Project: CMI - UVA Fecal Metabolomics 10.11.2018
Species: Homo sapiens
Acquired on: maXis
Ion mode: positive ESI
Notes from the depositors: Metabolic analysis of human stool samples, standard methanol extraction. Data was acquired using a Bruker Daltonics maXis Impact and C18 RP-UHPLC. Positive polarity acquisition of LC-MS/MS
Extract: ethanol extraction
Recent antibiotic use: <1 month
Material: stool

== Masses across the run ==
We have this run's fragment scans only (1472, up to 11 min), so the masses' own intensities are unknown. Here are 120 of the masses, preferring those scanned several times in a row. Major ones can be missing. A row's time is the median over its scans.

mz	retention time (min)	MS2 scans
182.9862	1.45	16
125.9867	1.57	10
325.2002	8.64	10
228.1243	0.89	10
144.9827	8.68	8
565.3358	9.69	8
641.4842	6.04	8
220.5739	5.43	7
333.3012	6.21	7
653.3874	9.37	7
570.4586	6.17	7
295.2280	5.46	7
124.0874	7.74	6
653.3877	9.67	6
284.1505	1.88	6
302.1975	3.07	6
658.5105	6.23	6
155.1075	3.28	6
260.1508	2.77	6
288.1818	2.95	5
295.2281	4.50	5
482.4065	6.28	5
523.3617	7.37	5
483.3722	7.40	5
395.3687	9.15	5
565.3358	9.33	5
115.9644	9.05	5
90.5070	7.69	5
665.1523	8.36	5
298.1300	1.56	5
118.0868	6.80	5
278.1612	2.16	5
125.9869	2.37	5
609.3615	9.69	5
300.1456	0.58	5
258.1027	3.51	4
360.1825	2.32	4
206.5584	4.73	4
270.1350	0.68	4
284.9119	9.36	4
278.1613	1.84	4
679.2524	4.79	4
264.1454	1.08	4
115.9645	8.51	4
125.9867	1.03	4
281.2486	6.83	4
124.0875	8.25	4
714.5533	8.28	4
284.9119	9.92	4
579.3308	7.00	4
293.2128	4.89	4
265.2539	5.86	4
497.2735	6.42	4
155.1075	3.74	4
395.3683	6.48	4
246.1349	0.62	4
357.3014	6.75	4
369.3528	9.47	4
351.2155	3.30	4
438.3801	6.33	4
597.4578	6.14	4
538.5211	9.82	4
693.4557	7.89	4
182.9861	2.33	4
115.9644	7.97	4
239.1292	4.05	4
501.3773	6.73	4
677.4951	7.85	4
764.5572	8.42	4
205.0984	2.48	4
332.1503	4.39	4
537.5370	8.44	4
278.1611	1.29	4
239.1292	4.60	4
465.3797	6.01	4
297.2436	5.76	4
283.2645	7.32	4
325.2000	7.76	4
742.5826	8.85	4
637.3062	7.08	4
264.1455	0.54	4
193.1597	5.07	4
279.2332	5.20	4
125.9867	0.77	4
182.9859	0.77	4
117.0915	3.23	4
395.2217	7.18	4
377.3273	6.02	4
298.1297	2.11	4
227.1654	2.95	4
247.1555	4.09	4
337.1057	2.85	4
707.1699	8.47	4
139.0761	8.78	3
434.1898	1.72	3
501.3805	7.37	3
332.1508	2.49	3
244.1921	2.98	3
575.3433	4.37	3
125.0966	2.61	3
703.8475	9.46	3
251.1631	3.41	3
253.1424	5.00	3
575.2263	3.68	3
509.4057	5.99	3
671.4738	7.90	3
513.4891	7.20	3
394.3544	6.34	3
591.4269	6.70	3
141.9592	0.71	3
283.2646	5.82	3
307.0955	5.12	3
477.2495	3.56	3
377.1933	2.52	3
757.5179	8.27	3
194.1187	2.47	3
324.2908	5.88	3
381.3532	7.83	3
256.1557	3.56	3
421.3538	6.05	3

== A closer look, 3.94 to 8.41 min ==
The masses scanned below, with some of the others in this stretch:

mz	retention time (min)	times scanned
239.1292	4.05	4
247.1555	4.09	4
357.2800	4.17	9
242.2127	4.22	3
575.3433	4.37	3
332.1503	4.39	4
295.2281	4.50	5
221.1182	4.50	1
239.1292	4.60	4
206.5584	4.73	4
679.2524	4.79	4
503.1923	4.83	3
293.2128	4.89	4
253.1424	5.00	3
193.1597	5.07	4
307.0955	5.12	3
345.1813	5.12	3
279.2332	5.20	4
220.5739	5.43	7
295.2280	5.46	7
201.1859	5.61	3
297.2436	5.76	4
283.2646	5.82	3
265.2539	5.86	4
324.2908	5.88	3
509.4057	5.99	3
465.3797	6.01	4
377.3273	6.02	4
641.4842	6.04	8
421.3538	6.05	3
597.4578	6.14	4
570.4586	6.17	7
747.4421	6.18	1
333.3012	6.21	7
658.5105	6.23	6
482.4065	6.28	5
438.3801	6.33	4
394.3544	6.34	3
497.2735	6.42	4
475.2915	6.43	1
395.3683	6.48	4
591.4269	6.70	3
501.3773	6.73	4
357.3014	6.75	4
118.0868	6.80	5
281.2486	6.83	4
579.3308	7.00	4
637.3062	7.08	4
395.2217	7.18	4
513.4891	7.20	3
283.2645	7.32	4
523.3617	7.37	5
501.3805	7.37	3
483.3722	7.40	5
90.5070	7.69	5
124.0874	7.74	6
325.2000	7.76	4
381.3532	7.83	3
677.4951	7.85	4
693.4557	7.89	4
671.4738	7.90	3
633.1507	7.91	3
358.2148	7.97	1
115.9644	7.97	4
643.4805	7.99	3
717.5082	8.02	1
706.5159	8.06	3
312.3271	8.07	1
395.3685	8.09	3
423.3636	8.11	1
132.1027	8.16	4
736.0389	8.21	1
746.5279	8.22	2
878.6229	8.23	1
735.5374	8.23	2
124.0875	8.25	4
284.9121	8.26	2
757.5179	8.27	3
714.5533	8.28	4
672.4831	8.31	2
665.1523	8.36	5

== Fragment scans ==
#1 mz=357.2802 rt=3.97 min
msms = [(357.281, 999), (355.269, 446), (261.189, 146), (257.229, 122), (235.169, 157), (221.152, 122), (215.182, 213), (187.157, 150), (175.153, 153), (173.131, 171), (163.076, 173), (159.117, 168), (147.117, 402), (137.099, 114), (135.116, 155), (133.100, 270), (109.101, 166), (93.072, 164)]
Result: Ion formula C24H37O2+; adduct and structure open.

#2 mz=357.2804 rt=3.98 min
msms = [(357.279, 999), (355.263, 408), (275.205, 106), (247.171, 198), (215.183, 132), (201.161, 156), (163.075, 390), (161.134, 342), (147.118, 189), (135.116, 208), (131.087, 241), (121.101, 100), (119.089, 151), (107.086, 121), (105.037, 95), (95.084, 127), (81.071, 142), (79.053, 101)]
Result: By mass alone: 147.118 C11H15+, 121.101 C9H13+, 107.086 C8H11+, 81.071 C6H9+. Formula: undetermined. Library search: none.

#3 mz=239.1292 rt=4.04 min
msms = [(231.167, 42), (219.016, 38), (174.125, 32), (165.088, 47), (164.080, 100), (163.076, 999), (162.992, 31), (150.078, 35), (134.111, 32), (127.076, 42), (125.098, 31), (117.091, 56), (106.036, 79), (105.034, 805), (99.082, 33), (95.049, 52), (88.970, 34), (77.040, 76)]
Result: Likely formula C13H18O4 ([M+H]+, ion C13H19O4+). (p = 0.93). Likely class: Benzene and substituted derivatives. This scan alone may not settle the call.
Annotated peaks:
- 95.049 = C6H7O+ (C7H12O3 lost)
- 105.034 = C7H5O+ (C6H14O3 lost)
- 117.091 = C6H13O2+ (C7H6O2 lost)
- 127.076 = C7H11O2+ (C6H8O2 lost)
- 163.076 = C10H11O2+ (C3H8O2 lost)
Possible structures for C13H18O4 [M+H]+ (probability):
- 1-(2-hydroxypropoxy)propan-2-yl benzoate, CC(O)COCC(C)OC(=O)c1ccccc1 0.17
- 1-(1-hydroxypropan-2-yloxy)propan-2-yl benzoate, CC(CO)OCC(C)OC(=O)c1ccccc1 0.08
- 2-(2-hydroxypropoxy)propyl benzoate, CC(O)COC(C)COC(=O)c1ccccc1 0.08
- 3-(3-hydroxypropoxy)propyl benzoate, O=C(OCCCOCCCO)c1ccccc1 0.05
- 2-(1-hydroxypropan-2-yloxy)propyl benzoate, CC(CO)OC(C)COC(=O)c1ccccc1 0.04
- none of these 0.58

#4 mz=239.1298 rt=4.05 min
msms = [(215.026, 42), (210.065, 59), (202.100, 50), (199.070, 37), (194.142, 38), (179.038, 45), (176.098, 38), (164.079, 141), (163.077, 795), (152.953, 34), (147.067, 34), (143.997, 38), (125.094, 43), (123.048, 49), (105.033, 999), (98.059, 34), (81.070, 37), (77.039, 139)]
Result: Likely formula C13H18O4 ([M+H]+, ion C13H19O4+). (p = 0.87). Likely class: Benzene and substituted derivatives. This scan alone may not settle the call.
Annotated peaks:
- 77.039 = C6H5+ (C7H14O4 lost)
- 105.033 = C7H5O+ (C6H14O3 lost)
- 163.077 = C10H11O2+ (C3H8O2 lost)
Possible structures for C13H18O4 [M+H]+ (probability):
- 1-(2-hydroxypropoxy)propan-2-yl benzoate, CC(O)COCC(C)OC(=O)c1ccccc1 0.16
- 1-(1-hydroxypropan-2-yloxy)propan-2-yl benzoate, CC(CO)OCC(C)OC(=O)c1ccccc1 0.07
- 2-(2-hydroxypropoxy)propyl benzoate, CC(O)COC(C)COC(=O)c1ccccc1 0.07
- 3-(3-hydroxypropoxy)propyl benzoate, O=C(OCCCOCCCO)c1ccccc1 0.05
- 2-(1-hydroxypropan-2-yloxy)propyl benzoate, CC(CO)OC(C)COC(=O)c1ccccc1 0.04
- none of these 0.61

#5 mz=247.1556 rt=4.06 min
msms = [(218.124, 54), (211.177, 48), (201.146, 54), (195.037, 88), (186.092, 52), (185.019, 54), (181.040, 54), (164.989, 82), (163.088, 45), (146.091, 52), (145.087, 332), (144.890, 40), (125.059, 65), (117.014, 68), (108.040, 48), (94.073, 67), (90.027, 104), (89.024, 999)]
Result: Tentative composition C12H23O5+. (p = 0.79).
Annotated peaks:
- 89.024 = C3H5O3+ (C9H18O2 lost)
- 145.087 = C7H13O3+ (C5H10O2 lost)
Possible structures for C12H22O5 [M+H]+ (probability):
- butyl 2-(2-butoxy-2-oxoethoxy)acetate, CCCCOC(=O)COCC(=O)OCCCC 0.11
- dibutyl (s)-malate, CCCCOC(=O)CC(O)C(=O)OCCCC 0.09
- none of these 0.80

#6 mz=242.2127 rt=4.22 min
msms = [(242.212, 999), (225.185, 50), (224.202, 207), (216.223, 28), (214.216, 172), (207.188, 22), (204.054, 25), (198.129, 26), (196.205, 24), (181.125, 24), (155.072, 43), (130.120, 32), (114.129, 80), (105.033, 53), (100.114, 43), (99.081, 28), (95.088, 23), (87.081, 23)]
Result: Ion formula C14H28NO2+; adduct and structure open. (p = 0.98).
Annotated peaks:
- 87.081 = C5H11O+ (C9H17NO lost)
- 99.081 = C6H11O+ (C8H17NO lost)
- 114.129 = C7H16N+ (C7H12O2 lost)
- 214.216 = C13H28NO+ (CO lost)
- 224.202 = C14H26NO+ (H2O lost)
- 225.185 = C14H25O2+ (NH3 lost)
- 242.212 = C14H28NO2+ precursor

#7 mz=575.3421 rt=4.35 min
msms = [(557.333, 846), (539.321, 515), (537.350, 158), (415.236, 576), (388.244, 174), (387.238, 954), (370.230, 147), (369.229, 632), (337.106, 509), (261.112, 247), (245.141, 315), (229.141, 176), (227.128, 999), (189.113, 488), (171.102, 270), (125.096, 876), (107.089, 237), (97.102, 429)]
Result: Likely formula C29H50O11 ([M+H]+, ion C29H51O11+). (p = 0.92). Likely class: Glycerolipids.
Annotated peaks:
- 97.102 = C7H13+
- 125.096 = C8H13O+
- 171.102 = C9H15O3+
- 189.113 = C9H17O4+
- 227.128 = C12H19O4+
- 261.112 = C15H17O4+
- 369.229 = C20H33O6+
- 387.238 = C20H35O7+ (C9H16O4 lost)
- 415.236 = C21H35O8+ (C8H16O3 lost)
- 539.321 = C29H47O9+ (2 H2O lost)
- 557.333 = C29H49O10+ (H2O lost)

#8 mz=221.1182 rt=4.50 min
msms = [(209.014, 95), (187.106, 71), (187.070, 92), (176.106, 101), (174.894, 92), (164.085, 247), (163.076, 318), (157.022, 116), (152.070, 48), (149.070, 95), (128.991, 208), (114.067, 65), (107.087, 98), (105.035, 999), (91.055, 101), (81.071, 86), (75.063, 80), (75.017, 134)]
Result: Tentative composition C13H17O3+. This scan alone may not settle the call. Much of the strong signal is not assigned to this ion.

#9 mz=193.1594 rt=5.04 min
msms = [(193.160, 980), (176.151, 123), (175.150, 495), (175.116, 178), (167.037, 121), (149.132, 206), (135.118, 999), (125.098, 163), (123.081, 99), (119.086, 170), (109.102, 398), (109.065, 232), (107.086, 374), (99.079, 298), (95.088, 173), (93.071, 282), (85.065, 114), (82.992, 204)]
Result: Ion formula C13H21O+; adduct and structure open. (p = 0.99).
Annotated peaks:
- 85.065 = C5H9O+ (C8H12 lost)
- 93.071 = C7H9+ (C6H12O lost)
- 107.086 = C8H11+ (C5H10O lost)
- 109.065 = C7H9O+ (C6H12 lost)
- 109.102 = C8H13+ (C5H8O lost)
- 119.086 = C9H11+ (C4H10O lost)
- 123.081 = C8H11O+ (C5H10 lost)
- 135.118 = C10H15+ (C3H6O lost)
- 193.160 = C13H21O+ precursor
Possible structures for C13H20O [M+H]+ (probability):
- Ionone, CC(=O)C=CC1C(C)=CCCC1(C)C 0.25
- beta-ionone, CC(=O)C=CC1=C(C)CCCC1(C)C 0.16
- pseudoionone, CC(=O)C=CC=C(C)CCC=C(C)C 0.09
- none of these 0.50

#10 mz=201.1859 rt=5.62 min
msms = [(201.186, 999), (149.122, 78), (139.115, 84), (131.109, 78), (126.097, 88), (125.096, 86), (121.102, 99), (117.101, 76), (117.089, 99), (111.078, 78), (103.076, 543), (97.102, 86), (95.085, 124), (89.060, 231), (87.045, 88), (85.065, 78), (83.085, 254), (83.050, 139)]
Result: Ion formula C12H25O2+; adduct and structure open. (p = 1.00). Likely class: Fatty Acyls.
Annotated peaks:
- 83.050 = C5H7O+
- 83.085 = C6H11+ (C6H14O2 lost)
- 85.065 = C5H9O+ (C7H16O lost)
- 87.045 = C4H7O2+ (C8H18 lost)
- 95.085 = C7H11+
- 97.102 = C7H13+ (C5H12O2 lost)
- 103.076 = C5H11O2+ (C7H14 lost)
- 121.102 = C9H13+
- 201.186 = C12H25O2+ precursor

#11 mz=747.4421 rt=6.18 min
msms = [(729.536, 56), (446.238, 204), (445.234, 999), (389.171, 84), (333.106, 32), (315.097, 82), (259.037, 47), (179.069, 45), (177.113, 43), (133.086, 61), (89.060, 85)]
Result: By mass alone: 133.086 C6H13O3+, 89.060 C4H9O2+. Formula: undetermined. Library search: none.

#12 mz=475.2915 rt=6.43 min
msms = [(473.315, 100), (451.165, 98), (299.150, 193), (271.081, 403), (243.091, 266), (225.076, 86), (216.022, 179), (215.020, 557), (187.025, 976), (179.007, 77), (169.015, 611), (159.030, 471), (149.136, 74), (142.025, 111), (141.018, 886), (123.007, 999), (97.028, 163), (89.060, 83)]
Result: Likely formula C24H42O9 ([M+H]+, ion C24H43O9+). (p = 0.91). Likely class: Carboxylic acids and derivatives.
Annotated peaks:
- 89.060 = C4H9O2+
- 97.028 = C5H5O2+
- 141.018 = C6H5O4+
- 159.030 = C6H7O5+
- 169.015 = C7H5O5+
- 187.025 = C7H7O6+
- 215.020 = C8H7O7+
- 225.076 = C11H13O5+
- 299.150 = C15H23O6+ (C9H20O3 lost)

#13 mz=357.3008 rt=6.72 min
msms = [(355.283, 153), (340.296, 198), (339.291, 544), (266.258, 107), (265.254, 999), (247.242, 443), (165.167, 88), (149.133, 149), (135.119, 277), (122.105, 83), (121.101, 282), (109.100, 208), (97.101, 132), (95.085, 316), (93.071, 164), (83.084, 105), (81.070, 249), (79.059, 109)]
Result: Likely formula C21H40O4 ([M+H]+, ion C21H41O4+). (p = 0.96). Likely class: Glycerolipids.
Annotated peaks:
- 81.070 = C6H9+
- 93.071 = C7H9+
- 95.085 = C7H11+
- 97.101 = C7H13+
- 121.101 = C9H13+
- 149.133 = C11H17+
- 265.254 = C18H33O+ (C3H8O3 lost)
- 339.291 = C21H39O3+ (H2O lost)

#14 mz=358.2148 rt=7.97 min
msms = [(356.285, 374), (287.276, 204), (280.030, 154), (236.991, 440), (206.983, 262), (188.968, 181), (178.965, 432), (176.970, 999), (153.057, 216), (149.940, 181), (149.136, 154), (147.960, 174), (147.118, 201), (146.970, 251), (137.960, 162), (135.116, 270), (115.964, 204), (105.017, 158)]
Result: By mass alone: 147.118 C11H15+. Formula: undetermined. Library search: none.

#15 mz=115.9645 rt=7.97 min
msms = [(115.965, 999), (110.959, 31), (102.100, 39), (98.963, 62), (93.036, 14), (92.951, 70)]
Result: Likely inorganic or metal-containing ion. (p = 0.65)

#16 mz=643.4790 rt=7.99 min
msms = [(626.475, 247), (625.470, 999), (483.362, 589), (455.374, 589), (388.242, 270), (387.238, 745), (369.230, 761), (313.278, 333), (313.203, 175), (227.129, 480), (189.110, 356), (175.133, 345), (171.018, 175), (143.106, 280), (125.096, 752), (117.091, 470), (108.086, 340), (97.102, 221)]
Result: Tentative composition C36H67O9+.
Annotated peaks:
- 97.102 = C7H13+
- 117.091 = C6H13O2+
- 125.096 = C8H13O+
- 175.133 = C9H19O3+
- 227.129 = C12H19O4+
- 313.203 = C17H29O5+
- 369.230 = C20H33O6+
- 387.238 = C20H35O7+
- 455.374 = C27H51O5+ (C9H16O4 lost)
- 625.470 = C36H65O8+ (H2O lost)

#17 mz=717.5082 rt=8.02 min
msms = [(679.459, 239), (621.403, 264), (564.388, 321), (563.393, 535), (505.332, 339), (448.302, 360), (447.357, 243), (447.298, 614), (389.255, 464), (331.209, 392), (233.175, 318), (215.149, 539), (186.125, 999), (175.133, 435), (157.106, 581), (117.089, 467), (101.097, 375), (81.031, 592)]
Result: By mass alone: 101.097 C6H13O+. Formula: undetermined. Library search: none.

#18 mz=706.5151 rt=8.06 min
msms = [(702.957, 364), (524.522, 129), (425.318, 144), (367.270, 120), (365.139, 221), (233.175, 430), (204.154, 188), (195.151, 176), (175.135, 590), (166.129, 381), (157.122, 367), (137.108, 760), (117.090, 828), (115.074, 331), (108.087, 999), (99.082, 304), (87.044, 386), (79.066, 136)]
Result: By mass alone: 137.108 C8H13N2+, 87.044 C4H7O2+. Formula: undetermined. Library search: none.

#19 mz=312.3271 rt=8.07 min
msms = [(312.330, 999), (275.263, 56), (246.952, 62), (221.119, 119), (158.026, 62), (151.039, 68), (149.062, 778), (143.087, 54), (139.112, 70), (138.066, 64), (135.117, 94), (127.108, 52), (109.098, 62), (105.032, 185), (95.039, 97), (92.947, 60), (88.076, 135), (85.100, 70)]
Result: By mass alone: 88.076 C4H10NO+. Formula: undetermined. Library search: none.

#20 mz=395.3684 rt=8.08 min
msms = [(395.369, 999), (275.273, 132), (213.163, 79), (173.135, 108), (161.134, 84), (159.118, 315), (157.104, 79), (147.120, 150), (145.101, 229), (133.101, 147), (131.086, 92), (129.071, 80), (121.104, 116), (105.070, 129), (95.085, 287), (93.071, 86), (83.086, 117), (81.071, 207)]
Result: Ion formula C29H47+; adduct and structure open. (p = 0.95).
Annotated peaks:
- 81.071 = C6H9+
- 83.086 = C6H11+
- 93.071 = C7H9+
- 95.085 = C7H11+
- 105.070 = C8H9+
- 129.071 = C10H9+
- 131.086 = C10H11+
- 133.101 = C10H13+
- 145.101 = C11H13+
- 159.118 = C12H15+
- 161.134 = C12H17+
- 395.369 = C29H47+ precursor
Possible structures (probability):
- Ikshusterol, CCC(CCC(C)C1CCC2C3C(O)C=C4CC(O)CCC4(C)C3CCC12C)C(C)C as [M+H-2H2O]+ 0.32
- Stigmast-4-ene-3,6-diol, CCC(CCC(C)C1CCC2C3CC(O)C4=CC(O)CCC4(C)C3CCC12C)C(C)C as [M+H-2H2O]+ 0.04
- CCC(CCC(C)C1CCC2C3C=CC4=CC=CCC4(C)C3CCC12C)C(C)C as [M+H]+ 0.04
- none of these 0.60

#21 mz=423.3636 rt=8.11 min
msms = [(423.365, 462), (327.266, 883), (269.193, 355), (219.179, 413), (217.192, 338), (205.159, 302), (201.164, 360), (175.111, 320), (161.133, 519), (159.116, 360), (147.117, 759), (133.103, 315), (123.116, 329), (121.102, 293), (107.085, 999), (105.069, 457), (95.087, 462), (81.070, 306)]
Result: Ion formula C30H47O+; adduct and structure open.

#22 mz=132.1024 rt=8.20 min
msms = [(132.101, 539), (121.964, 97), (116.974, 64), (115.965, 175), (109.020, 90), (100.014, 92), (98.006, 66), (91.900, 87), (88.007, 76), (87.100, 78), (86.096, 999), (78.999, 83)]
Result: [M+H]+ of C6H13NO2; a weak lead is Leucine, CC(C)CC(N)C(=O)O or something close to it. (p = 0.50). Likely class: Carboxylic acids and derivatives.
Annotated peaks:
- 86.096 = C5H12N+ (CH2O2 lost)
- 132.101 = C6H14NO2+ precursor

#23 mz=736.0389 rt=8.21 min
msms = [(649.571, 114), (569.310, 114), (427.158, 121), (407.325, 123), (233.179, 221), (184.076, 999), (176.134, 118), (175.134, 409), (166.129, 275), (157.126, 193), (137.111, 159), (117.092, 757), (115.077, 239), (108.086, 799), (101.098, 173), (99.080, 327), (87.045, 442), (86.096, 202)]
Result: By mass alone: 117.092 C6H13O2+, 87.045 C4H7O2+, 86.096 C5H12N+. Formula: undetermined. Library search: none.

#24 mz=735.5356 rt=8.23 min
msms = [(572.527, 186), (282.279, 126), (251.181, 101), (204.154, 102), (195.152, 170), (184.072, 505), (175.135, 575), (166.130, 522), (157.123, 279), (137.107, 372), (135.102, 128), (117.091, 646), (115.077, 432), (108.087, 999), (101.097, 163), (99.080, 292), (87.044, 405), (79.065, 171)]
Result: By mass alone: 137.107 C8H13N2+, 135.102 C6H15O3+, 115.077 C6H11O2+, 101.097 C6H13O+, 87.044 C4H7O2+. Formula: undetermined. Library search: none.

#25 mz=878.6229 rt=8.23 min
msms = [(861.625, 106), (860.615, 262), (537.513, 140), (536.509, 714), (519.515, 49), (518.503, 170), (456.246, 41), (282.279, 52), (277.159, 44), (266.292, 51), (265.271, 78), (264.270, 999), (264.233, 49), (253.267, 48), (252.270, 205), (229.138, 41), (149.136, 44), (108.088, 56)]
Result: A weak lead: Hex2Cer 34:1;O3, C46H87NO14, [M+H]+. (p = 0.84).
Annotated peaks:
- 252.270 = C17H34N+
- 264.233 = C17H30NO+
- 264.270 = C18H34N+
- 277.159 = C20H21O+
- 456.246 = C19H38NO11+
- 519.515 = C35H67O2+
- 536.509 = C34H66NO3+
- 860.615 = C46H86NO13+ (H2O lost)
- 861.625 = C46H87NO13+•

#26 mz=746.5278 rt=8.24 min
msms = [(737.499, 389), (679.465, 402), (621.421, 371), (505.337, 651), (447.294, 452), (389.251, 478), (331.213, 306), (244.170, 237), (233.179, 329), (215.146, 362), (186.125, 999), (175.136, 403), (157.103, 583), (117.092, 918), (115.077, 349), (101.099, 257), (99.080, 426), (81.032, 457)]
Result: By mass alone: 117.092 C6H13O2+. Formula: undetermined. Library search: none.

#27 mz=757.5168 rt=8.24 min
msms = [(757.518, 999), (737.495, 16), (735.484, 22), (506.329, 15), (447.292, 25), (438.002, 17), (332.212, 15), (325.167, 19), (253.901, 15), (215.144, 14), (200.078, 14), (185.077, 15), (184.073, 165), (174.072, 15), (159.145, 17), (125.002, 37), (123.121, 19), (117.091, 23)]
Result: Tentative composition C40H74N2O9P+. (p = 0.56).
Annotated peaks:
- 117.091 = C6H13O2+
- 184.073 = C5H15NO4P+
- 215.144 = C15H19O+
- 325.167 = C17H25O6+
- 447.292 = C26H42NO3P+•
- 757.518 = C40H74N2O9P+ precursor
Possible structures for C40H73N2O9P [M+H]+ (probability):
- SM(d17:2(4E,8Z)/5-iso PGF2VI), CCCCCCCCC=CCCC=CC(O)C(COP(=O)([O-])OCC[N+](C)(C)C)NC(=O)CC=CCC1C(O)CC(O)C1C=CC(O)CCCCC 0.14
- none of these 0.86

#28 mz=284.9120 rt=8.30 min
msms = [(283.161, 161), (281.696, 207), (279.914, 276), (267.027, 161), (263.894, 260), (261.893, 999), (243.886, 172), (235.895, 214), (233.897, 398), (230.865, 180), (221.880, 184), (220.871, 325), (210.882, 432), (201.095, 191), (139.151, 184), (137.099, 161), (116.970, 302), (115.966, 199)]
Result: Likely inorganic or metal-containing ion. (p = 0.65)

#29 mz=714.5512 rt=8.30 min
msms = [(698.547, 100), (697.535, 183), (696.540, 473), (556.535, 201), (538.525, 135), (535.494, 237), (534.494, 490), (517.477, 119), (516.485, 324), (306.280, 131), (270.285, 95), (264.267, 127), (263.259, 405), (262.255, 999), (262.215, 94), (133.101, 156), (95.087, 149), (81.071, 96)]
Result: Probably HexCer 34:2;O3, C40H75NO9, as [M+H]+.

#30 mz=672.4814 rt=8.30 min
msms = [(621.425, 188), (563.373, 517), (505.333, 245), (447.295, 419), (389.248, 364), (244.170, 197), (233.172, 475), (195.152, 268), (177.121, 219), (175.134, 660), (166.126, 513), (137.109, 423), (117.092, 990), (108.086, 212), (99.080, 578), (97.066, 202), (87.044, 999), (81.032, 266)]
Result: By mass alone: 117.092 C6H13O2+, 87.044 C4H7O2+. Formula: undetermined. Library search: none.

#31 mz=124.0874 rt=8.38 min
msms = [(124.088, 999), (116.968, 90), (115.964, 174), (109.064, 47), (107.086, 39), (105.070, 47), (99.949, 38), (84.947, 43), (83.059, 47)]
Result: Tentative composition C6H10N3+.

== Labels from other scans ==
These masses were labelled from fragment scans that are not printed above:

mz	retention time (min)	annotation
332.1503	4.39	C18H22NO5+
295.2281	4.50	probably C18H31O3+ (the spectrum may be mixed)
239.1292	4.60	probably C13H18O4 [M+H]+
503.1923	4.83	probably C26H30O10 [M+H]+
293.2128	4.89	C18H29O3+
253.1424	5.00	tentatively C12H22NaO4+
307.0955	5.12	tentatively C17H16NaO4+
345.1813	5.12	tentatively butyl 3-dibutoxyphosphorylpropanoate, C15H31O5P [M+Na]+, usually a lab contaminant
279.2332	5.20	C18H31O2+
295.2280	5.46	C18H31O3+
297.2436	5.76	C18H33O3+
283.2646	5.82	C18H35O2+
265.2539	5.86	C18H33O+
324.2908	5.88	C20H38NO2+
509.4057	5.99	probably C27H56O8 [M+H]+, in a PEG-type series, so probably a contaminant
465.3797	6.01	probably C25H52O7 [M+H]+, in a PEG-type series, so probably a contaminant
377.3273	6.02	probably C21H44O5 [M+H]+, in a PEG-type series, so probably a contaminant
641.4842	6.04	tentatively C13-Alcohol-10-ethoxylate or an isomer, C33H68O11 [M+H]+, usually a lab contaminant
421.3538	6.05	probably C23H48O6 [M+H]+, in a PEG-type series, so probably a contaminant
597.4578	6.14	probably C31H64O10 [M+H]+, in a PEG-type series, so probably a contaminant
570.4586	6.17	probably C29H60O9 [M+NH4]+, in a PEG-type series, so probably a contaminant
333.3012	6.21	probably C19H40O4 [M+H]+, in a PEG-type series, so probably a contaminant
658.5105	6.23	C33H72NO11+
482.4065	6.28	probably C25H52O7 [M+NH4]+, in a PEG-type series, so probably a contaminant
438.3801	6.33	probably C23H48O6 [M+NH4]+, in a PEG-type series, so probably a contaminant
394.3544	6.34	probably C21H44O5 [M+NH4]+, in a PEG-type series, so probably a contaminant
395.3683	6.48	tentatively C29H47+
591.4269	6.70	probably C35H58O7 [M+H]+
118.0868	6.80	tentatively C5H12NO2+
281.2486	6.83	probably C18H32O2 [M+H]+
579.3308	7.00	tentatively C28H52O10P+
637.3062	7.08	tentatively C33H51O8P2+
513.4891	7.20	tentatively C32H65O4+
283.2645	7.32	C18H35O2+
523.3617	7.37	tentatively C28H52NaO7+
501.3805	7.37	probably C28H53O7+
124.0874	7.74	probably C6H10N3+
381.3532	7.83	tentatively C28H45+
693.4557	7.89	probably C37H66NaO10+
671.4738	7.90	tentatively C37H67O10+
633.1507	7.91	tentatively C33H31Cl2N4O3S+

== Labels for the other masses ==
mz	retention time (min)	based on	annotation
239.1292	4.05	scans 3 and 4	probably C13H18O4 [M+H]+
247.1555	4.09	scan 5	tentatively C12H23O5+
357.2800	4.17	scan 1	probably C24H37O2+
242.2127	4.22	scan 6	C14H28NO2+
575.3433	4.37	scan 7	probably C29H50O11 [M+H]+
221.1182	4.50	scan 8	tentatively C13H17O3+ (the spectrum may be mixed)
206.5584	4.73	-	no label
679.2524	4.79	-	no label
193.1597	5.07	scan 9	C13H21O+
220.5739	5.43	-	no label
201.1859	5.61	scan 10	C12H25O2+
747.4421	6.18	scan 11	no label
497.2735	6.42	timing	probably [M+Na]+ of the molecule that gives 475.2915 (C24H42O9)
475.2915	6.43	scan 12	probably C24H42O9 [M+H]+
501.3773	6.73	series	likely a PEG-type polymer or detergent, in a series with steps of C2H4O
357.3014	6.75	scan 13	probably C21H40O4 [M+H]+
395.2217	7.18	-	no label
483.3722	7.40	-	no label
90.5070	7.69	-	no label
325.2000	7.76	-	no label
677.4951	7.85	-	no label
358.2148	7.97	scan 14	no label
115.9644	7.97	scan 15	probably an inorganic or metal-containing ion
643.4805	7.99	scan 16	tentatively C36H67O9+
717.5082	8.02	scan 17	no label
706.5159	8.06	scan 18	no label
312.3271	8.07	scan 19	no label
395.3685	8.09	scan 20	C29H47+
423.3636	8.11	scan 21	probably C30H47O+
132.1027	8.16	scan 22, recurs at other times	tentatively Leucine or an isomer, C6H13NO2 [M+H]+ (perhaps background, or a peak's tail)
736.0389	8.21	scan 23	no label
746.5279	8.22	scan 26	no label
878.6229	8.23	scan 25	tentatively Hex2Cer 34:1;O3, C46H87NO14 [M+H]+
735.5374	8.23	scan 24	no label
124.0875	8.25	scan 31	tentatively C6H10N3+
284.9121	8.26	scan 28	probably an inorganic or metal-containing ion
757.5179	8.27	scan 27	tentatively C40H74N2O9P+
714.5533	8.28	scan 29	likely HexCer 34:2;O3, C40H75NO9 [M+H]+
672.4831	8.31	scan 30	no label
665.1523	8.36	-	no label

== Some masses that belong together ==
- At 6.43 min, 2 masses probably come from one molecule, C24H42O9: 475.2915 [M+H]+ and 497.2735 [M+Na]+.